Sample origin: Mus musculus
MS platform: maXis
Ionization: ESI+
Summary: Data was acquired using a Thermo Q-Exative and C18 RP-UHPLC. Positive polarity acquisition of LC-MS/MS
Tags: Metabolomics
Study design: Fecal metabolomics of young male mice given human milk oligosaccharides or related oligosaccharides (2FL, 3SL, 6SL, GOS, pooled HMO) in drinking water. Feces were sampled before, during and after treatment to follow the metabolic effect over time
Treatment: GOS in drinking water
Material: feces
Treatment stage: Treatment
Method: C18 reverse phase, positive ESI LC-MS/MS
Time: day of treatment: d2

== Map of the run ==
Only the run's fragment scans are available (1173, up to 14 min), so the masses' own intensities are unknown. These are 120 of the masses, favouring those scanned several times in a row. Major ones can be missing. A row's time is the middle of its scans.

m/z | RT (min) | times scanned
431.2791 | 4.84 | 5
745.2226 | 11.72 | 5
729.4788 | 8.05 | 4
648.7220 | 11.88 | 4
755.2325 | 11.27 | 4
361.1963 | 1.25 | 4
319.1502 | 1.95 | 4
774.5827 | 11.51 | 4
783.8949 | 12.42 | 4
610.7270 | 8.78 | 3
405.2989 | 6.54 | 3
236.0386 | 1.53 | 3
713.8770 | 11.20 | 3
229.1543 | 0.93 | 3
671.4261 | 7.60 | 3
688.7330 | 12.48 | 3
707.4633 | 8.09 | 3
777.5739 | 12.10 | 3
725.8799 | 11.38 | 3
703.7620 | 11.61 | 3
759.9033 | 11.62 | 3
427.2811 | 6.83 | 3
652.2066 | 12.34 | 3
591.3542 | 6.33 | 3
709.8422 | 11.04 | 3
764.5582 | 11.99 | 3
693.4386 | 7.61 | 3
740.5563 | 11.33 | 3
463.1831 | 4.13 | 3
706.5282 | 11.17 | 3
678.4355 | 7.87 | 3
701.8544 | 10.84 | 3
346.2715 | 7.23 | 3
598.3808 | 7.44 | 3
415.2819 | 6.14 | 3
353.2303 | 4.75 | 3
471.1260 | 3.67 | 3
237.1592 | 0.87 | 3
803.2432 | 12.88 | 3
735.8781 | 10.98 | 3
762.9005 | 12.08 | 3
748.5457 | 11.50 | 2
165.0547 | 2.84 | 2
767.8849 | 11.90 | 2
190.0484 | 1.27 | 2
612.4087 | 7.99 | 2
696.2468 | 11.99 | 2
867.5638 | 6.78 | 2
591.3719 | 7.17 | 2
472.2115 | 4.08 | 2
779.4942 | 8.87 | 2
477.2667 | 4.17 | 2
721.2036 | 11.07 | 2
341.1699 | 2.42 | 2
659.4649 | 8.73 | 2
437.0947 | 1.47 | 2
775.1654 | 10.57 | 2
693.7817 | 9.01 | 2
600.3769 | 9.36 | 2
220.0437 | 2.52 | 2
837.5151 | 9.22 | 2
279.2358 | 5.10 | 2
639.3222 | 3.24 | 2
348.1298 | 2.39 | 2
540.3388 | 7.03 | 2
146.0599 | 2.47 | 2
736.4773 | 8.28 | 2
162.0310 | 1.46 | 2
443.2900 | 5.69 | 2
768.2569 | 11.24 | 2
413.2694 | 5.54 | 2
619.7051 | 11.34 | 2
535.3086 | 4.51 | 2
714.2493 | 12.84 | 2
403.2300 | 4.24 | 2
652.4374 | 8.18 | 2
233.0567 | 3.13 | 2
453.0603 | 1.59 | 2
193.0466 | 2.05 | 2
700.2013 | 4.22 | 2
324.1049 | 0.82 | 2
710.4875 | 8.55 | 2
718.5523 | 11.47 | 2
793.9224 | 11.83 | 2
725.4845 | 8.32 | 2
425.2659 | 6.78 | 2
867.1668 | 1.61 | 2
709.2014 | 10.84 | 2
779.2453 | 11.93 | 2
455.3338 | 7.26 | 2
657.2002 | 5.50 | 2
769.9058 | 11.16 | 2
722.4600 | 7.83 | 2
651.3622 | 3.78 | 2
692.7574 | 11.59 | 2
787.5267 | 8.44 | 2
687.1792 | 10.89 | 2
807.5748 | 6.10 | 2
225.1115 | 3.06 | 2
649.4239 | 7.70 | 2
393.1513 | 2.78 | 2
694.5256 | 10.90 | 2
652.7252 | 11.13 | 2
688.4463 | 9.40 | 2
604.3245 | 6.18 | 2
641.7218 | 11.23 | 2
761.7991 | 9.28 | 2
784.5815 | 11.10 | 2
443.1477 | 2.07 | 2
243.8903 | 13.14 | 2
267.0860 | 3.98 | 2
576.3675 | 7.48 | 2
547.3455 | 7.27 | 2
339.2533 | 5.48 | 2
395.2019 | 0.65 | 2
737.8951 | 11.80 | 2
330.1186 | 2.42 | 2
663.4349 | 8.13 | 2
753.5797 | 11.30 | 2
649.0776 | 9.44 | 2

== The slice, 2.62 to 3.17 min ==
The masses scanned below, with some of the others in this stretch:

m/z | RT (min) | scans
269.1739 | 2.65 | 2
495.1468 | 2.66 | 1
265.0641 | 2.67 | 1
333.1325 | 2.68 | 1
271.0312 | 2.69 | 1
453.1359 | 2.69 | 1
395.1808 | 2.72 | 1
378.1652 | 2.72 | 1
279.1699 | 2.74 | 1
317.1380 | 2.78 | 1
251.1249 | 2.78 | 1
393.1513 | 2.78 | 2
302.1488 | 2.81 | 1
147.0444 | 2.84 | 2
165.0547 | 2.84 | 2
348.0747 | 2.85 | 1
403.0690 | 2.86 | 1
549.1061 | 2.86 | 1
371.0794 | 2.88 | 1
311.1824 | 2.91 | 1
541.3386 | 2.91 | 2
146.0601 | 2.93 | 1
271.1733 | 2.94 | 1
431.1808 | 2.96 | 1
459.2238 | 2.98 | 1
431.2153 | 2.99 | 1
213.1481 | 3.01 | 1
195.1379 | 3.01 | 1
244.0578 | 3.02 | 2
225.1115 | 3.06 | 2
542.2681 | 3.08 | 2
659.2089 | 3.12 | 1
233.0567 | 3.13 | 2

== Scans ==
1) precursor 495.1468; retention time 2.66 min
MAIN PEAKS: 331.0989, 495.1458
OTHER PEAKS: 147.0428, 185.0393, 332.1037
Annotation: Tentatively CC1OC(OCC2OC(OC(=O)C=Cc3ccc(O)cc3)C(O)C(O)C2O)C(O)C(O)C1O or a related isomer (C21H28O12, [M+Na]+). (p = 0.51).
Candidates for C21H28O12 [M+Na]+, with the chance of each: CC1OC(OCC2OC(OC(=O)C=Cc3ccc(O)cc3)C(O)C(O)C2O)C(O)C(O)C1O, p=0.31; other, p=0.69
Peak assignments: 331.0989 = C12H20NaO9+; 495.1458 = C21H28NaO12+ (precursor)

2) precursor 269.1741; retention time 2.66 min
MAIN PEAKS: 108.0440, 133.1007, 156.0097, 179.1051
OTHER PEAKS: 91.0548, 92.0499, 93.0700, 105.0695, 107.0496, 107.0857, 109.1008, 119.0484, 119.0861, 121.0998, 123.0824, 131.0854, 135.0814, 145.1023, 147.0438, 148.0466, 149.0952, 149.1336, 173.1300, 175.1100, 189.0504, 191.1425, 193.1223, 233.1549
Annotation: Ion formula probably C15H25O4+.

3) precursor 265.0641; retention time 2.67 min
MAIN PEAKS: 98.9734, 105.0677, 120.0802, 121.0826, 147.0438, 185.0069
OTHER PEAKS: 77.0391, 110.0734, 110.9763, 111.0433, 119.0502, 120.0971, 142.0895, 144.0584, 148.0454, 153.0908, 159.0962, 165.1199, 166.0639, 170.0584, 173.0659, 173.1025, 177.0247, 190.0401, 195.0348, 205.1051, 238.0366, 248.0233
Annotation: Ion formula probably C12H13N2O3S+.

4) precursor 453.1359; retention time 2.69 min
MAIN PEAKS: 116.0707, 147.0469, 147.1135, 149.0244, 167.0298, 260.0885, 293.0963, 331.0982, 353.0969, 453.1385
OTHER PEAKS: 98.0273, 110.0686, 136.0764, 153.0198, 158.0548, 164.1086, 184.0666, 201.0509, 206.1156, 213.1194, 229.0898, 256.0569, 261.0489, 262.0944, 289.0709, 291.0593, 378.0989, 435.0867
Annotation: Fragments with one fitting formula: 136.0764 C8H10NO+, 116.0707 C5H10NO2+. Often a marker: 136.0764 (tyrosine immonium); isomers are possible. No formula scored well. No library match.

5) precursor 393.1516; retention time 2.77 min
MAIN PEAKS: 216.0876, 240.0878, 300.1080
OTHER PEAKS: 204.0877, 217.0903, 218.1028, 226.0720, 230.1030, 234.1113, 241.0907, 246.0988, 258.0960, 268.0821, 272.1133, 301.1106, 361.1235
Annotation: Tentatively COC(=O)NC(C(=O)OC)C(O)Cc1c(C)nc2n(C)c3nc[nH]c3c(=O)n12 (C16H20N6O6, [M+H]+). (p = 0.65).
Candidates for C16H20N6O6 [M+H]+, with the chance of each: COC(=O)NC(C(=O)OC)C(O)Cc1c(C)nc2n(C)c3nc[nH]c3c(=O)n12, p=0.65; COC(=O)NC(CC(O)c1c(C)nc2n(C)c3nc[nH]c3c(=O)n12)C(=O)OC (in silico), p=0.03; other, p=0.32
Peak assignments: 234.1113 = C13H16NO3+; 246.0988 = C11H12N5O2+; 258.0960 = C11H16NO6+; 300.1080 = C14H14N5O3+ loss of C2H7NO3; 361.1235 = C15H17N6O5+ loss of CH4O

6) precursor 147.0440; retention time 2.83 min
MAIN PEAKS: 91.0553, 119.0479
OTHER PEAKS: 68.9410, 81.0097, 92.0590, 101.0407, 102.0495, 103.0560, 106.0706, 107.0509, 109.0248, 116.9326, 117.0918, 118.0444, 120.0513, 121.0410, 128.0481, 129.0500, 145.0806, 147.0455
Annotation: Composition C9H7O2+; not identified further. Another ion of the same compound would help confirm this.

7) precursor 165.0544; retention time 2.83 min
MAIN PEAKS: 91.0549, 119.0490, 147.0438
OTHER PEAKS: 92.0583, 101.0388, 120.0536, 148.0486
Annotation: Composition C9H9O3+; not identified further. (p = 1.00).
Peak assignments: 91.0549 = C7H7+ loss of C2H2O3; 101.0388 = C8H5+ loss of CH2O2 + H2O; 119.0490 = C8H7O+ loss of CH2O2; 147.0438 = C9H7O2+ loss of H2O

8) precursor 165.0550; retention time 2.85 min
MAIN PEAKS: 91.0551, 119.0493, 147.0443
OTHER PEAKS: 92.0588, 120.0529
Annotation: Composition C9H9O3+; not identified further. (p = 1.00). Likely class: Cinnamic acids and derivatives.
Peak assignments: 91.0551 = C7H7+ loss of C2H2O3; 119.0493 = C8H7O+ loss of CH2O2; 147.0443 = C9H7O2+ loss of H2O

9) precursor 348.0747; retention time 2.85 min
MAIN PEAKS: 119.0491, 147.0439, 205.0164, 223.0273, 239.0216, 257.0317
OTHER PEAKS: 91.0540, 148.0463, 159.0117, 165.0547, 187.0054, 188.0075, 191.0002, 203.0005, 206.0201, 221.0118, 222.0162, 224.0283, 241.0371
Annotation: Fragments with one fitting formula: 91.0540 C7H7+. Tentative formulas, best first: C13H18NO8S+, score 0.50. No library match.

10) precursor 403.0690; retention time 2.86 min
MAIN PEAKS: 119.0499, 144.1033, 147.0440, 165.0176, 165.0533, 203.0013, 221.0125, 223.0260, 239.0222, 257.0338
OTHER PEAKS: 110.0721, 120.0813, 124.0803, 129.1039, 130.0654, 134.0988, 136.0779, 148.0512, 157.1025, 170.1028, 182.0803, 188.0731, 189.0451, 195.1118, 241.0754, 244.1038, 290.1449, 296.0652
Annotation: Ion formula probably C19H16ClN2O6+. (p = 0.80).
Candidates for C19H15ClN2O6 [M+H]+, with the chance of each: O=C(COCc1cc(-c2ccc3c(c2)OCO3)on1)Nc1cc(Cl)ccc1O, p=0.10; other, p=0.90
Peak assignments: 119.0499 = C8H7O+; 120.0813 = C8H10N+; 130.0654 = C9H8N+; 147.0440 = C9H7O2+; 148.0512 = C9H8O2+•; 165.0176 = C8H5O4+; 182.0803 = C9H12NO3+; 223.0260 = C10H8ClN2O2+; 239.0222 = C10H8ClN2O3+; 241.0754 = C17H9N2+

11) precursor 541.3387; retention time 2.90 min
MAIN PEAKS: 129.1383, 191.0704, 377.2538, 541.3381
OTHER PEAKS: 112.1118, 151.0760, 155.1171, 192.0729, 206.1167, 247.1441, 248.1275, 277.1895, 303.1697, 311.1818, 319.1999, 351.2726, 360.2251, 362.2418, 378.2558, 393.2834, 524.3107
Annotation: Likely formula C30H44N4O5 ([M+H]+, ion C30H45N4O5+). (p = 0.88).
Peak assignments: 112.1118 = C7H14N+; 129.1383 = C7H17N2+; 151.0760 = C9H11O2+; 155.1171 = C8H15N2O+; 191.0704 = C11H11O3+; 206.1167 = C12H16NO2+; 247.1441 = C14H19N2O2+; 248.1275 = C14H18NO3+; 277.1895 = C16H25N2O2+; 303.1697 = C17H23N2O3+; 319.1999 = C18H27N2O3+; 362.2418 = C20H32N3O3+; 377.2538 = C20H33N4O3+; 393.2834 = C21H37N4O3+; 524.3107 = C30H42N3O5+ loss of NH3; 541.3381 = C30H45N4O5+ (precursor)

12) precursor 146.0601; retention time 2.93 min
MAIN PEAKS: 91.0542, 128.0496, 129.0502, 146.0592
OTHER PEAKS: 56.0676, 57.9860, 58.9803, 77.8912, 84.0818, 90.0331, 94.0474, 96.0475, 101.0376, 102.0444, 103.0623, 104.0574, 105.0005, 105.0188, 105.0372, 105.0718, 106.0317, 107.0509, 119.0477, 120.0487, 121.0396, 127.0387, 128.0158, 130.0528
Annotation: Composition C9H8NO+; not identified further. (p = 1.00).
Peak assignments: 90.0331 = C6H4N+ loss of C3H4O; 91.0542 = C7H7+ loss of C2HNO; 101.0376 = C8H5+ loss of CH3NO; 128.0496 = C9H6N+ loss of H2O; 146.0592 = C9H8NO+ (precursor)

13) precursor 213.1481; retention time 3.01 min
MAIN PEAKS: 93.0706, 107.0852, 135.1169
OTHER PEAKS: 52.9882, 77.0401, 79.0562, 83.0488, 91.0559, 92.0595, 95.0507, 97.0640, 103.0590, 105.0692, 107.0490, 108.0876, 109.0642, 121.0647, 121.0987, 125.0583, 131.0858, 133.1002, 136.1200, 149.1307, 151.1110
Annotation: Composition C12H21O3+; not identified further. (p = 1.00).
Candidates for C12H20O3 [M+H]+, with the chance of each: Dihydrojasmonic Acid, CCCCCC1C(=O)CCC1CC(=O)O, p=0.19; other, p=0.81
Peak assignments: 83.0488 = C5H7O+; 93.0706 = C7H9+; 97.0640 = C6H9O+; 105.0692 = C8H9+; 107.0490 = C7H7O+; 107.0852 = C8H11+; 109.0642 = C7H9O+; 131.0858 = C10H11+; 133.1002 = C10H13+; 135.1169 = C10H15+ loss of C2H6O3; 151.1110 = C10H15O+ loss of C2H6O2

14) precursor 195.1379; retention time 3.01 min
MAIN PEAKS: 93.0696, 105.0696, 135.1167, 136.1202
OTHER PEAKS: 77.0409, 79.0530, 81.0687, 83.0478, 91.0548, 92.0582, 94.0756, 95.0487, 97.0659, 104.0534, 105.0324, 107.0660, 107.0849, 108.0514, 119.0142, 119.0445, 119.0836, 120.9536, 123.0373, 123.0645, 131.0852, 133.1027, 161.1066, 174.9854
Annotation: Composition C12H19O2+; not identified further. (p = 1.00).
Candidates for C12H18O2 [M+H]+, with the chance of each: C=C(C)C1CC=C(C)C(OC(C)=O)C1, p=0.27; Myrtenyl acetate, CC(=O)OCC1=CCC2CC1C2(C)C, p=0.11; p-Mentha-1(7),5-dien-2-ol acetate, C=C1C=CC(C(C)C)CC1OC(C)=O, p=0.05; 2-[(4Z)-4-pentylidenecyclopent-2-en-1-yl]acetic acid, CCCCC=C1C=CC(CC(=O)O)C1, p=0.03; other, p=0.54
Peak assignments: 91.0548 = C7H7+; 93.0696 = C7H9+; 95.0487 = C6H7O+; 105.0324 = C7H5O+; 105.0696 = C8H9+ loss of C4H10O2; 107.0849 = C8H11+ loss of C4H8O2; 131.0852 = C10H11+; 135.1167 = C10H15+ loss of C2H4O2

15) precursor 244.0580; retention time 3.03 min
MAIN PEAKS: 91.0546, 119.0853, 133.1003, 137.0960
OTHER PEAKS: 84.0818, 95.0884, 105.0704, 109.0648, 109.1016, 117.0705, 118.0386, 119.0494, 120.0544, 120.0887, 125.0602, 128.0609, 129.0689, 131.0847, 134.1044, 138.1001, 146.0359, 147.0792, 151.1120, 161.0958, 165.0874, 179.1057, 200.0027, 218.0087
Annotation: Ion formula probably C11H11NNaO4+. Another ion of the same compound would help confirm this. (p = 0.87).
Peak assignments: 91.0546 = C7H7+; 105.0704 = C8H9+; 109.0648 = C7H9O+; 117.0705 = C9H9+; 119.0494 = C8H7O+; 119.0853 = C9H11+; 125.0602 = C7H9O2+; 129.0689 = C10H9+; 131.0847 = C10H11+

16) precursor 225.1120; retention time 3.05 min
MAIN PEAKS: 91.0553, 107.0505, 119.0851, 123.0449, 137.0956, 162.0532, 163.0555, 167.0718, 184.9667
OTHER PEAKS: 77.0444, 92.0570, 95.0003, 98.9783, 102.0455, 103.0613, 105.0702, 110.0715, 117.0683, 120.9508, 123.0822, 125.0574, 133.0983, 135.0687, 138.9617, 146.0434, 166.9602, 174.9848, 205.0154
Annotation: Ion formula probably C12H17O4+. Some main peaks are unassigned, so the spectrum may be mixed.

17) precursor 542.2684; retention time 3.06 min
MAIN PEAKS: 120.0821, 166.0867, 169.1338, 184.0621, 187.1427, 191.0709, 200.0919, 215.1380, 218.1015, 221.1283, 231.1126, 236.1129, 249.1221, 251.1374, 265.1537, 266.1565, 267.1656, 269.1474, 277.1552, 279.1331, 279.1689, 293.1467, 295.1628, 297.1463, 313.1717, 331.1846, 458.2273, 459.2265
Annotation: Likely formula C25H39N3O10 ([M+H]+, ion C25H40N3O10+). (p = 0.91).
Candidates for C25H39N3O10 [M+H]+, with the chance of each: CC(C)CC(NC(=O)C(NCC(=O)C(O)C(O)C(O)CO)C(C)O)C(=O)NC(Cc1ccccc1)C(=O)O (in silico), p=0.18; CCC(C)C(NC(=O)C(NCC(=O)C(O)C(O)C(O)CO)C(C)O)C(=O)NC(Cc1ccccc1)C(=O)O (in silico), p=0.03; other, p=0.79
Peak assignments: 166.0867 = C9H12NO2+; 169.1338 = C9H17N2O+; 184.0621 = C11H8N2O+•; 191.0709 = C11H11O3+; 200.0919 = C9H14NO4+; 215.1380 = C10H19N2O3+; 218.1015 = C9H16NO5+; 221.1283 = C12H17N2O2+; 231.1126 = C13H15N2O2+; 236.1129 = C9H18NO6+; 249.1221 = C13H17N2O3+; 251.1374 = C13H19N2O3+; 265.1537 = C14H21N2O3+; 277.1552 = C15H21N2O3+; 279.1331 = C14H19N2O4+; 279.1689 = C15H23N2O3+; 297.1463 = C17H19N3O2+•; 331.1846 = C15H27N2O6+; 458.2273 = C24H32N3O6+

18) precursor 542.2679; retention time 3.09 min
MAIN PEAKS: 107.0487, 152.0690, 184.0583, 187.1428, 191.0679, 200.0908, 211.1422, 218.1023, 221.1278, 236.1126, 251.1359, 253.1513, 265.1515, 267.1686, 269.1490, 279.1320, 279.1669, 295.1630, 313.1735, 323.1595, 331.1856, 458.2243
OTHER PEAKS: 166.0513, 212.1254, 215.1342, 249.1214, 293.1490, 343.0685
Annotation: Likely formula C25H39N3O10 ([M+H]+, ion C25H40N3O10+). (p = 0.92). Likely class: Carboxylic acids and derivatives.
Candidates for C25H39N3O10 [M+H]+, with the chance of each: CC(C)CC(NC(=O)C(NCC(=O)C(O)C(O)C(O)CO)C(C)O)C(=O)NC(Cc1ccccc1)C(=O)O (in silico), p=0.18; CCC(C)C(NC(=O)C(NCC(=O)C(O)C(O)C(O)CO)C(C)O)C(=O)NC(Cc1ccccc1)C(=O)O (in silico), p=0.03; other, p=0.79
Peak assignments: 107.0487 = C7H7O+; 187.1428 = C9H19N2O2+; 191.0679 = C9H9N3O2+•; 200.0908 = C9H14NO4+; 218.1023 = C9H16NO5+; 221.1278 = C12H17N2O2+; 236.1126 = C9H18NO6+; 267.1686 = C14H23N2O3+; 269.1490 = C13H21N2O4+; 279.1320 = C14H19N2O4+; 293.1490 = C15H21N2O4+; 323.1595 = C16H23N2O5+; 331.1856 = C15H27N2O6+; 458.2243 = C21H34N2O9+•

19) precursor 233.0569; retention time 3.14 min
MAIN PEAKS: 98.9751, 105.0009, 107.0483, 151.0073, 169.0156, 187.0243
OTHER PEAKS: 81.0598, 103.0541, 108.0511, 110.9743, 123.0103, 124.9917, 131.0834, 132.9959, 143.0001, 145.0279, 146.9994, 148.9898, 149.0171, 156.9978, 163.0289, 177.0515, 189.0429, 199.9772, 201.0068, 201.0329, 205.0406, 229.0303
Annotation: Fragments with one fitting formula: 103.0541 C8H7+. No formula scored well. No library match.

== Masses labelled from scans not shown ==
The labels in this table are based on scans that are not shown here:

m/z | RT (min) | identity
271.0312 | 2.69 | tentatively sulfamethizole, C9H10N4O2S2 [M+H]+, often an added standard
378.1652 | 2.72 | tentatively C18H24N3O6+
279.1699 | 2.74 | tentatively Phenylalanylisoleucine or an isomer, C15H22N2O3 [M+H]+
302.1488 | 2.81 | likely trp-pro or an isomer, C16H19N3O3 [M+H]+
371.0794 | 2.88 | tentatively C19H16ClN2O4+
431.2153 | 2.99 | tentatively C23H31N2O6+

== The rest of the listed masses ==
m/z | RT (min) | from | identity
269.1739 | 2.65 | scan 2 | tentatively C15H25O4+
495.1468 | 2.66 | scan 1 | tentatively CC1OC(OCC2OC(OC(=O)C=Cc3ccc(O)cc3)C(O)C(O)C2O)C(O)C(O)C1O or an isomer, C21H28O12 [M+Na]+
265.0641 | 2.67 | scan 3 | tentatively C12H13N2O3S+
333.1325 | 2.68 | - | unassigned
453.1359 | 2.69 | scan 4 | unassigned
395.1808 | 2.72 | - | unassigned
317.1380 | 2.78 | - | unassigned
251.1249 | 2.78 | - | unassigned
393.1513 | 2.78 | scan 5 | tentatively COC(=O)NC(C(=O)OC)C(O)Cc1c(C)nc2n(C)c3nc[nH]c3c(=O)n12, C16H20N6O6 [M+H]+
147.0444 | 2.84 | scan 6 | probably C9H7O2+
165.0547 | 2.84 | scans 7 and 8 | C9H9O3+
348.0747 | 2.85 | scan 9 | unassigned
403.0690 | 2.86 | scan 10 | tentatively C19H16ClN2O6+
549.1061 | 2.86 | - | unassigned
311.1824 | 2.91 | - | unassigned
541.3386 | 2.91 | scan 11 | probably C30H44N4O5 [M+H]+
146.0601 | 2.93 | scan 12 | C9H8NO+
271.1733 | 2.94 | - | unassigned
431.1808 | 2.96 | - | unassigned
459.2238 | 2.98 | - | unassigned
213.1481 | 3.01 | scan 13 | C12H21O3+
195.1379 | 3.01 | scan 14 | C12H19O2+
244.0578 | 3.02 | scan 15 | tentatively C11H11NNaO4+
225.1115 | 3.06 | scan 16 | tentatively C12H17O4+ (the spectrum may be mixed)
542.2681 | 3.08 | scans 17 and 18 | probably C25H39N3O10 [M+H]+
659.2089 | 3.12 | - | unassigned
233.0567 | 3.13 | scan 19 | unassigned